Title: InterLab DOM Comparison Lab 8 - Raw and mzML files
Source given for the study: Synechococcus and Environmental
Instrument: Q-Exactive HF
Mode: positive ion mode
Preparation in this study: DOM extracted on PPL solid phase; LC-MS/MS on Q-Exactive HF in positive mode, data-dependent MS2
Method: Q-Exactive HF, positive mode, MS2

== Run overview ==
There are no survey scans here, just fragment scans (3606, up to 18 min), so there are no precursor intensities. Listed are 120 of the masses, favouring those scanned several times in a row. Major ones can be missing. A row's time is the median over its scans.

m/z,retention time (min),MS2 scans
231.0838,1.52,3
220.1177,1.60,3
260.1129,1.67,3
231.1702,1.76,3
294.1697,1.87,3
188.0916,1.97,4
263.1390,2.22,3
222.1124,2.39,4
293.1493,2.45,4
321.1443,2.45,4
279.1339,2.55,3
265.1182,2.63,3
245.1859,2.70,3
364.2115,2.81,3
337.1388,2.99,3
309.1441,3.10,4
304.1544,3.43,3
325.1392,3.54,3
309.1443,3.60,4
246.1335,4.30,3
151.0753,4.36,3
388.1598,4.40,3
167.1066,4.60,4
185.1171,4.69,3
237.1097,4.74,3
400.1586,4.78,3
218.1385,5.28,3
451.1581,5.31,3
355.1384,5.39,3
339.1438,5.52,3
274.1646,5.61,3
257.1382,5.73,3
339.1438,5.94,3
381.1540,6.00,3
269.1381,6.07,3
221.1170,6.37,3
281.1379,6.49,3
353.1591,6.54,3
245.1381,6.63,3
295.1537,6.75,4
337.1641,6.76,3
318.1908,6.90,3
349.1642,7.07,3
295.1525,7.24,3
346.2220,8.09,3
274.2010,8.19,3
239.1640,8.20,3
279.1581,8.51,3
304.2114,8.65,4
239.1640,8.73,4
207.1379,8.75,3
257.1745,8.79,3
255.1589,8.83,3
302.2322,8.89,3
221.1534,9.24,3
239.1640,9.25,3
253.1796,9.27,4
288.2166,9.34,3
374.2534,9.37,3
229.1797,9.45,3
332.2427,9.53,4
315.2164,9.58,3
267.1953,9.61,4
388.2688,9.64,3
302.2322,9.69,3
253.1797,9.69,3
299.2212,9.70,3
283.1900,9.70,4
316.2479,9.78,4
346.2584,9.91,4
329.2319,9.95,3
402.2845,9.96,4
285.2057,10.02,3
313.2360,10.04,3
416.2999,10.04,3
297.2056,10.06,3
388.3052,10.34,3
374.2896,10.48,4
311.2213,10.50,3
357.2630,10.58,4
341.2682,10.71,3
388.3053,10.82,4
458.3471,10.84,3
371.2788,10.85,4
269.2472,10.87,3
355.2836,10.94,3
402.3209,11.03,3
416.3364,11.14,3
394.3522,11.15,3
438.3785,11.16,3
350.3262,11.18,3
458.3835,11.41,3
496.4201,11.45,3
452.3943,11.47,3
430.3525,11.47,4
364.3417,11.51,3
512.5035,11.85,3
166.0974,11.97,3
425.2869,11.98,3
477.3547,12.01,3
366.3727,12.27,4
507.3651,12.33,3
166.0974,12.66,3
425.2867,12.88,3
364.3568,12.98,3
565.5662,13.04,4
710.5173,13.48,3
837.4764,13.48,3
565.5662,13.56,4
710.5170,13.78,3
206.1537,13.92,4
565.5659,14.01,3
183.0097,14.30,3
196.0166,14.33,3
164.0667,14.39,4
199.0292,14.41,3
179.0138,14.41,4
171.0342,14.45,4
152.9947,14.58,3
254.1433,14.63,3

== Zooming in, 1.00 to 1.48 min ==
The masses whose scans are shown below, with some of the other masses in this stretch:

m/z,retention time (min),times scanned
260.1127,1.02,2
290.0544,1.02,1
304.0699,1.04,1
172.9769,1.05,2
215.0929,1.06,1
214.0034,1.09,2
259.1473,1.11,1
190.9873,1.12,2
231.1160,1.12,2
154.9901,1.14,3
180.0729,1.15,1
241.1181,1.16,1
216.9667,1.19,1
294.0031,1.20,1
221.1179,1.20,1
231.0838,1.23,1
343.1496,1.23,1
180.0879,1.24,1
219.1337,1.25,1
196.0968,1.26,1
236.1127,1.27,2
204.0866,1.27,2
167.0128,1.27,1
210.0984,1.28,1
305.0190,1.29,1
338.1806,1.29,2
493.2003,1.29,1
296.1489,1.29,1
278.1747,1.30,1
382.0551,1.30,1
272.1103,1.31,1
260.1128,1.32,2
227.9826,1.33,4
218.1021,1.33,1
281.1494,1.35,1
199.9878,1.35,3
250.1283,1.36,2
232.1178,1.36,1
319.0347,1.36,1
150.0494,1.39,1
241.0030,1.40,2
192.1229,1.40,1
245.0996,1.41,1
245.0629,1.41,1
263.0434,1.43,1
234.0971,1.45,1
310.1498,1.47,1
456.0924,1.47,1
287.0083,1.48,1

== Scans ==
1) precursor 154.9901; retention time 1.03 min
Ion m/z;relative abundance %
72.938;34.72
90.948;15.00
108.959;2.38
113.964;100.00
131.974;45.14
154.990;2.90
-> Reads as inorganic or metal-containing ion.

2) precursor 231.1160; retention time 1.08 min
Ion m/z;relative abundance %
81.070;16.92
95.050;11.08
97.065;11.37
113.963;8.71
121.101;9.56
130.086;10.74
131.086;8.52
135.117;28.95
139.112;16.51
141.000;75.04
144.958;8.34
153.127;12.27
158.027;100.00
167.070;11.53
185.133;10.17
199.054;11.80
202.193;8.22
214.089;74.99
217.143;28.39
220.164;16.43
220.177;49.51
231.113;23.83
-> Tentative composition C10H19N2O2S+.
Annotated peaks:
- 81.070 C6H9+ (C4H10N2O2S lost)
- 95.050 C6H7O+ (C4H12N2OS lost)
- 97.065 C6H9O+ (C4H10N2OS lost)
- 121.101 C9H13+ (CH6N2O2S lost)
- 130.086 C6H12NO2+ (C4H7NS lost)
- 131.086 C10H11+
- 135.117 C10H15+ (H4N2O2S lost)
- 139.112 C9H15O+ (CH4N2OS lost)
- 153.127 C10H17O+ (H2N2OS lost)
- 158.027 C6H8NO2S+ (C4H11N lost)
- 214.089 C10H16NO2S+ (NH3 lost)

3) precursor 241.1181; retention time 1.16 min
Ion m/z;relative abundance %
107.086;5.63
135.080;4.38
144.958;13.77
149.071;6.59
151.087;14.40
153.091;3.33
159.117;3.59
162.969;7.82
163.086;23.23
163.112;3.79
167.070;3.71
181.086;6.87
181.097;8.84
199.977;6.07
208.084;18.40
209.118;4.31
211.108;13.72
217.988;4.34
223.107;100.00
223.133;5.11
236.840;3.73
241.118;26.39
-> Tentative composition C11H17N2O4+.
Annotated peaks:
- 107.086 C8H11+ (C3H6N2O4 lost)
- 135.080 C9H11O+ (C2H6N2O3 lost)
- 149.071 C8H9N2O+ (C3H8O3 lost)
- 151.087 C8H11N2O+ (C3H6O3 lost)
- 163.086 C9H11N2O+ (C2H6O3 lost)
- 181.086 C10H13O3+ (CH4N2O lost)
- 181.097 C9H13N2O2+ (C2H4O2 lost)
- 208.084 C10H12N2O3+•
- 211.108 C10H15N2O3+ (CH2O lost)
- 223.107 C11H15N2O3+ (H2O lost)
- 241.118 C11H17N2O4+ precursor

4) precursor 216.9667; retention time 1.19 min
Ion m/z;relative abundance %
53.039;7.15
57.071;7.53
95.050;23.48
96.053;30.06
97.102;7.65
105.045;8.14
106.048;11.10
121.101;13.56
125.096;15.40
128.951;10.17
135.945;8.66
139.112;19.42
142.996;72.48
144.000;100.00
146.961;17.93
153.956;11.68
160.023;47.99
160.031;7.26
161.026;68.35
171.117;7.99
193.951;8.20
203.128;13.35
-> Unknown.

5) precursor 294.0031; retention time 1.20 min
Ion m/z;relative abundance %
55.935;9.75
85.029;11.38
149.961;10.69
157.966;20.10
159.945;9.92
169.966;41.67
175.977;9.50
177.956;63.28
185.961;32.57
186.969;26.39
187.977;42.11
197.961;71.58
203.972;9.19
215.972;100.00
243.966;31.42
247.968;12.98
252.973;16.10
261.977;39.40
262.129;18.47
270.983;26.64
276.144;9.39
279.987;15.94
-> Reads as inorganic or metal-containing ion.

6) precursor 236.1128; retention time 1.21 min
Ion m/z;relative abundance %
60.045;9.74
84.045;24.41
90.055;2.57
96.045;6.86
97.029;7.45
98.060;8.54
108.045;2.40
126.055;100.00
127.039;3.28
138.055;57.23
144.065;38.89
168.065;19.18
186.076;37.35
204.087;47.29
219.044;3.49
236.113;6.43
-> Likely Methyl 2-acetamido-2-deoxy-glucopyranoside, COC1OC(CO)C(O)C(O)C1NC(C)=O or a close isomer (C9H17NO6, [M+H]+). Likely class: Organooxygen compounds.
Annotated peaks:
- 60.045 C2H6NO+ (C7H12O5 lost)
- 84.045 C4H6NO+ (C5H12O5 lost)
- 96.045 C5H6NO+
- 97.029 C5H5O2+
- 98.060 C5H8NO+ (C4H10O5 lost)
- 126.055 C6H8NO2+
- 138.055 C7H8NO2+
- 144.065 C6H10NO3+ (C3H8O3 lost)
- 168.065 C8H10NO3+
- 186.076 C8H12NO4+
- 204.087 C8H14NO5+ (CH4O lost)
- 236.113 C9H18NO6+ precursor

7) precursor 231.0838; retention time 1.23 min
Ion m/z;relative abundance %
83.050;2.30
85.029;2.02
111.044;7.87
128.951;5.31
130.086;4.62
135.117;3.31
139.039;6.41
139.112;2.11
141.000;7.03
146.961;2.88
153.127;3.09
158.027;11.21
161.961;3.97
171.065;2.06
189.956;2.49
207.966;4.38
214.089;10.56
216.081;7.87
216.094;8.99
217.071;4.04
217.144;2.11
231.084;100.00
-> Tentative composition C8H16NaO6+. This spectrum alone may not be enough to confirm it.

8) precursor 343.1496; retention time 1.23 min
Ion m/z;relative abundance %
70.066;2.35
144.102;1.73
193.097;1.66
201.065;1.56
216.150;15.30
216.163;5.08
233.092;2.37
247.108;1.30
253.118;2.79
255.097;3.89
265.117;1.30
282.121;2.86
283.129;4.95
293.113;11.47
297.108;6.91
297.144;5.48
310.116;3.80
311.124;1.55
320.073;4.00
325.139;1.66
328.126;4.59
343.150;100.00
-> Likely formula C15H22N2O7 ([M+H]+, ion C15H23N2O7+). Likely class: Carboxylic acids and derivatives. This scan alone may not settle the call.
Annotated peaks:
- 70.066 C4H8N+
- 144.102 C7H14NO2+ (C8H9NO5 lost)
- 193.097 C10H13N2O2+ (C5H10O5 lost)
- 233.092 C12H13N2O3+
- 247.108 C13H15N2O3+
- 253.118 C12H17N2O4+ (C3H6O3 lost)
- 282.121 C13H18N2O5+•
- 283.129 C13H19N2O5+ (C2H4O2 lost)
- 293.113 C14H17N2O5+
- 297.108 C13H17N2O6+ (C2H6O lost)
- 311.124 C14H19N2O6+ (CH4O lost)
- 328.126 C14H20N2O7+•
- 343.150 C15H23N2O7+ precursor

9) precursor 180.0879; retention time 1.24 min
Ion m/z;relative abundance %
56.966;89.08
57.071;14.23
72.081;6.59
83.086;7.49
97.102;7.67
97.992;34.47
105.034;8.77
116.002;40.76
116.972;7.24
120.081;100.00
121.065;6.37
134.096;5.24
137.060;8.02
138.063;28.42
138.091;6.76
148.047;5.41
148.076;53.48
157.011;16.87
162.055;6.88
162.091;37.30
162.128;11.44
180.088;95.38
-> Tentative composition C7H10N5O+. This spectrum alone may not be enough to confirm it.

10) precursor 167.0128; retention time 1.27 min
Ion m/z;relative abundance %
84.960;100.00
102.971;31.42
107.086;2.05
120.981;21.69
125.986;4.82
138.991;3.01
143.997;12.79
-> Reads as inorganic or metal-containing ion.

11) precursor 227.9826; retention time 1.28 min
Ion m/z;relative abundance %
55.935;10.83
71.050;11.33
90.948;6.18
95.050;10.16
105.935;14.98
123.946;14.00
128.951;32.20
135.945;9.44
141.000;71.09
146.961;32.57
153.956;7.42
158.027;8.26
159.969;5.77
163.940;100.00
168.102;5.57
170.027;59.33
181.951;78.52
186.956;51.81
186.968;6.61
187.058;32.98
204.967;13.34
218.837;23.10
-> Reads as inorganic or metal-containing ion.

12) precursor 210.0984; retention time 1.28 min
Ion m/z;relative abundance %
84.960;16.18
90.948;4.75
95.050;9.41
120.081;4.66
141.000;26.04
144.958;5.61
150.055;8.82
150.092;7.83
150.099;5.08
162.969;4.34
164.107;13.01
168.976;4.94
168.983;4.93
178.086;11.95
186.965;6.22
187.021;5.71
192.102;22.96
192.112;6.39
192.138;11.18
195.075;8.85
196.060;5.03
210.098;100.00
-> Tentative composition C8H12N5O2+. This spectrum alone may not be enough to confirm it.

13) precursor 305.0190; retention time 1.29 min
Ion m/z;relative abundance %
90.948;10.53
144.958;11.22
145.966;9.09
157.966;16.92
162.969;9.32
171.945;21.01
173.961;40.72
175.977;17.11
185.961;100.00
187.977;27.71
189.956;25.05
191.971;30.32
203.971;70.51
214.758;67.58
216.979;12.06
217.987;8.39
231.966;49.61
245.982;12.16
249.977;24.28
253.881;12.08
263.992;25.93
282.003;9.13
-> Reads as inorganic or metal-containing ion.

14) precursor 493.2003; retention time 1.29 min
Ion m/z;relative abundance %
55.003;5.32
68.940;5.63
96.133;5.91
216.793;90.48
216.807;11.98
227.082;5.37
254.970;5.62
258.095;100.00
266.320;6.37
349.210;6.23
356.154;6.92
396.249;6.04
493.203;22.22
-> Appears at about the same time as scan 6, and together they fit one molecule, C9H17NO6, as [M+H]+ there and [2M+Na]+ here. That would make the ion C18H34N2NaO12+.

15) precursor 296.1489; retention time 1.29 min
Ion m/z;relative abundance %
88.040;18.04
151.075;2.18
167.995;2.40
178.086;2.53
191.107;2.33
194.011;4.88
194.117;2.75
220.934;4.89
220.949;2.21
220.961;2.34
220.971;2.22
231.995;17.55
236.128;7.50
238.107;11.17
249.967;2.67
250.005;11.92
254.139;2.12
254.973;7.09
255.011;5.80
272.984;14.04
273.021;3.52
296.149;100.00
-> Tentative composition C15H22NO5+.

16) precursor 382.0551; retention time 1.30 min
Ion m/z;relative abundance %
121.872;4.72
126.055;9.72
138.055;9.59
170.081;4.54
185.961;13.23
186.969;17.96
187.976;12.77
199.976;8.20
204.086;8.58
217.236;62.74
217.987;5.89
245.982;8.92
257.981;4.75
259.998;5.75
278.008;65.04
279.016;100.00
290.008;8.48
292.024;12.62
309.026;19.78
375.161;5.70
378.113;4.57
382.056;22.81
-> Reads as iron adduct ion (FeC12H22O10+).

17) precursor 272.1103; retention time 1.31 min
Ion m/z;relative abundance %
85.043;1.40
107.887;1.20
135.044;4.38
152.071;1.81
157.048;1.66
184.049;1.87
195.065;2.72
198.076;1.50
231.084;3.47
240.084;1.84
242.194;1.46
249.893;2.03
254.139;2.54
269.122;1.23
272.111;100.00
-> Likely formula C10H19NO6 ([M+Na]+, ion C10H19NNaO6+). Likely class: Organooxygen compounds. This ion alone may not settle the call.
Annotated peaks:
- 135.044 C8H7O2+
- 152.071 C8H10NO2+
- 157.048 C5H10NaO4+ (C5H9NO2 lost)
- 195.065 C10H11O4+
- 198.076 C9H12NO4+
- 231.084 C8H16NaO6+ (C2H3N lost)
- 240.084 C9H15NNaO5+ (CH4O lost)
- 272.111 C10H19NNaO6+ precursor

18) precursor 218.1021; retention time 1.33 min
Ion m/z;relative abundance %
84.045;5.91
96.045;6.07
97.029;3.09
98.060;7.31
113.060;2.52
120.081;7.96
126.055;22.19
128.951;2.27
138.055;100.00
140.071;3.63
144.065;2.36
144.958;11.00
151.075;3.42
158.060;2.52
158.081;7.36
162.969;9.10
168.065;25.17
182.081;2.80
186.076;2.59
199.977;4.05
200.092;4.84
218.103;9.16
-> Appears at about the same time as scan 6, and the two masses fit one molecule, C9H17NO6, as [M+H]+ there and [M+H-H2O]+ here. So this ion is probably C9H16NO5+.
Annotated peaks:
- 84.045 C4H6NO+ (C5H10O4 lost)
- 96.045 C5H6NO+ (C4H10O4 lost)
- 98.060 C5H8NO+ (C4H8O4 lost)
- 120.081 C8H10N+
- 126.055 C6H8NO2+ (C3H8O3 lost)
- 138.055 C7H8NO2+
- 158.081 C7H12NO3+ (C2H4O2 lost)
- 168.065 C8H10NO3+
- 200.092 C9H14NO4+ (H2O lost)
- 218.103 C9H16NO5+ precursor

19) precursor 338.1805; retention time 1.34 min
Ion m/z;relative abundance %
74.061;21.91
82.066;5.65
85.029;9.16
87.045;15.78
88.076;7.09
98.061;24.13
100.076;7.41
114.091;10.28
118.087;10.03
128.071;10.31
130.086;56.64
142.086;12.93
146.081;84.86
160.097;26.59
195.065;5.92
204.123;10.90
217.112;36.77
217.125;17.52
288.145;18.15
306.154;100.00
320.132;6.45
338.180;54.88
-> Likely formula C14H27NO8 ([M+H]+, ion C14H28NO8+). Likely class: Organooxygen compounds.
Annotated peaks:
- 74.061 C3H8NO+
- 82.066 C5H8N+
- 85.029 C4H5O2+
- 87.045 C4H7O2+
- 88.076 C4H10NO+
- 98.061 C5H8NO+
- 100.076 C5H10NO+
- 114.091 C6H12NO+
- 118.087 C5H12NO2+
- 128.071 C6H10NO2+
- 130.086 C6H12NO2+
- 142.086 C7H12NO2+ (C7H16O6 lost)
- 146.081 C6H12NO3+ (C8H16O5 lost)
- 160.097 C7H14NO3+ (C7H14O5 lost)
- 204.123 C9H18NO4+ (C5H10O4 lost)
- 288.145 C13H22NO6+
- 338.180 C14H28NO8+ precursor

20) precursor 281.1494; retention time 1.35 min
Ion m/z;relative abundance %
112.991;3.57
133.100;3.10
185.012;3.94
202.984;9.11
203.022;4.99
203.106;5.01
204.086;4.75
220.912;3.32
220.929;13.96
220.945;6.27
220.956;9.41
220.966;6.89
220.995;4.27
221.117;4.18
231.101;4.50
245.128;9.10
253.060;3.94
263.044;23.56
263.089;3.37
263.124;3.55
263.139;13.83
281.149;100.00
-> Tentative composition C14H21N2O4+. This spectrum alone may not be enough to confirm it.

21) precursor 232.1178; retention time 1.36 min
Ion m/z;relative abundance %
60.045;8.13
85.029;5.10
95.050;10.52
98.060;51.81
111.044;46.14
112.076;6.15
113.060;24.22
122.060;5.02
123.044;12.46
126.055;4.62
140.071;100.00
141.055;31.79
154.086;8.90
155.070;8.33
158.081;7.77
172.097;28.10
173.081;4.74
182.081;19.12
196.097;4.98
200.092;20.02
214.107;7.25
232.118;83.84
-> Ion formula C10H18NO5+; adduct and structure open.
Annotated peaks:
- 60.045 C2H6NO+ (C8H12O4 lost)
- 85.029 C4H5O2+ (C6H13NO3 lost)
- 95.050 C6H7O+ (C4H11NO4 lost)
- 98.060 C5H8NO+ (C5H10O4 lost)
- 111.044 C6H7O2+ (C4H11NO3 lost)
- 112.076 C6H10NO+ (C4H8O4 lost)
- 113.060 C6H9O2+ (C4H9NO3 lost)
- 122.060 C7H8NO+
- 123.044 C7H7O2+
- 126.055 C6H8NO2+ (C4H10O3 lost)
- 140.071 C7H10NO2+ (C3H8O3 lost)
- 141.055 C7H9O3+ (C3H9NO2 lost)
- 154.086 C8H12NO2+ (C2H6O3 lost)
- 155.070 C8H11O3+ (C2H7NO2 lost)
- 158.081 C7H12NO3+ (C3H6O2 lost)
- 172.097 C8H14NO3+ (C2H4O2 lost)
- 173.081 C8H13O4+ (C2H5NO lost)
- 182.081 C9H12NO3+
- 196.097 C10H14NO3+ (2 H2O lost)
- 200.092 C9H14NO4+ (CH4O lost)
- 214.107 C10H16NO4+ (H2O lost)
- 232.118 C10H18NO5+ precursor

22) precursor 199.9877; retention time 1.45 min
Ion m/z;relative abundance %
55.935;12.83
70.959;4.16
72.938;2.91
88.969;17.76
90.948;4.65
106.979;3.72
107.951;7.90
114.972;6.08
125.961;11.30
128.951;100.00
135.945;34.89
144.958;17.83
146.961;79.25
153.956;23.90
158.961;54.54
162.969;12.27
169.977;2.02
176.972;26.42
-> Reads as inorganic or metal-containing ion.

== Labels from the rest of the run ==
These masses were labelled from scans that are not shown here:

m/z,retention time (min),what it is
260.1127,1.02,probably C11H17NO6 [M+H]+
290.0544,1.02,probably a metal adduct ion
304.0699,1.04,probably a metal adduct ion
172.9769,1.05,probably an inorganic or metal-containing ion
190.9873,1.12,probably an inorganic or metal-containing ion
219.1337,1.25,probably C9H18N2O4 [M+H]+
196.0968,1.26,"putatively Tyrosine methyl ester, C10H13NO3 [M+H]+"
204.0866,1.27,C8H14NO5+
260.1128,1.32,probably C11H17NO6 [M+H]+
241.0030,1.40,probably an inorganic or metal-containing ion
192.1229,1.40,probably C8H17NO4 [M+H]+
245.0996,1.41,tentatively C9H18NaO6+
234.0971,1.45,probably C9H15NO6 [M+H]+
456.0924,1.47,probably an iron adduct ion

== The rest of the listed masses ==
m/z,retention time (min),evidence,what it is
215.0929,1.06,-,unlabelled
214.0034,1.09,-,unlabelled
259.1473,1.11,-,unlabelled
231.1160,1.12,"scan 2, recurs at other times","tentatively C10H19N2O2S+ (perhaps background, or a peak's tail)"
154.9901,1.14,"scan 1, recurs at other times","probably an inorganic or metal-containing ion (perhaps background, or a peak's tail)"
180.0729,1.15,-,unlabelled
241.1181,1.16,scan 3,tentatively C11H17N2O4+
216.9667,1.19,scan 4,unlabelled
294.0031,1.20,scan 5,probably an inorganic or metal-containing ion
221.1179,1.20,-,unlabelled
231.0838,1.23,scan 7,tentatively C8H16NaO6+
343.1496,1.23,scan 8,probably C15H22N2O7 [M+H]+
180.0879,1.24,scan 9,tentatively C7H10N5O+
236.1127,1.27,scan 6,"likely Methyl 2-acetamido-2-deoxy-glucopyranoside or an isomer, C9H17NO6 [M+H]+"
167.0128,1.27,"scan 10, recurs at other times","probably an inorganic or metal-containing ion (perhaps background, or a peak's tail)"
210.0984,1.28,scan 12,tentatively C8H12N5O2+
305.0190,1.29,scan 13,probably an inorganic or metal-containing ion
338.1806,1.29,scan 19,probably C14H27NO8 [M+H]+
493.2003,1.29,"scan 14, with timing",probably [2M+Na]+ of the molecule that gives 236.1127 (likely Methyl 2-acetamido-2-deoxy-glucopyranoside or an isomer)
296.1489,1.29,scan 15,tentatively C15H22NO5+
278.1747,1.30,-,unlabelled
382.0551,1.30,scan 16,probably an iron adduct ion
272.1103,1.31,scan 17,probably C10H19NO6 [M+Na]+
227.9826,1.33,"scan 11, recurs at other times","probably an inorganic or metal-containing ion (perhaps background, or a peak's tail)"
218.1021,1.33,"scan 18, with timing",probably [M+H-H2O]+ of the molecule that gives 236.1127 (likely Methyl 2-acetamido-2-deoxy-glucopyranoside or an isomer)
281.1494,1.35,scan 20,tentatively C14H21N2O4+
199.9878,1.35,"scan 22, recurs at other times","probably an inorganic or metal-containing ion (perhaps background, or a peak's tail)"
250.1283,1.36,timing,probably [M+H]+ of the molecule that gives 272.1103 (C10H19NO6)
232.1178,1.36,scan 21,C10H18NO5+
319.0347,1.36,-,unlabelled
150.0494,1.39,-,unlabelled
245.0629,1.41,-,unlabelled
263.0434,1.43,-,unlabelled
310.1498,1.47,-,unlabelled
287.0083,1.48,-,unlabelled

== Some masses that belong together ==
- At 1.27 min, 3 masses probably come from one molecule, likely Methyl 2-acetamido-2-deoxy-glucopyranoside or an isomer (C9H17NO6): 236.1127 [M+H]+, 218.1021 [M+H-H2O]+ and 493.2003 [2M+Na]+.
- At 1.31 min, 2 masses probably come from one molecule, C10H19NO6: 272.1103 [M+Na]+ and 250.1283 [M+H]+.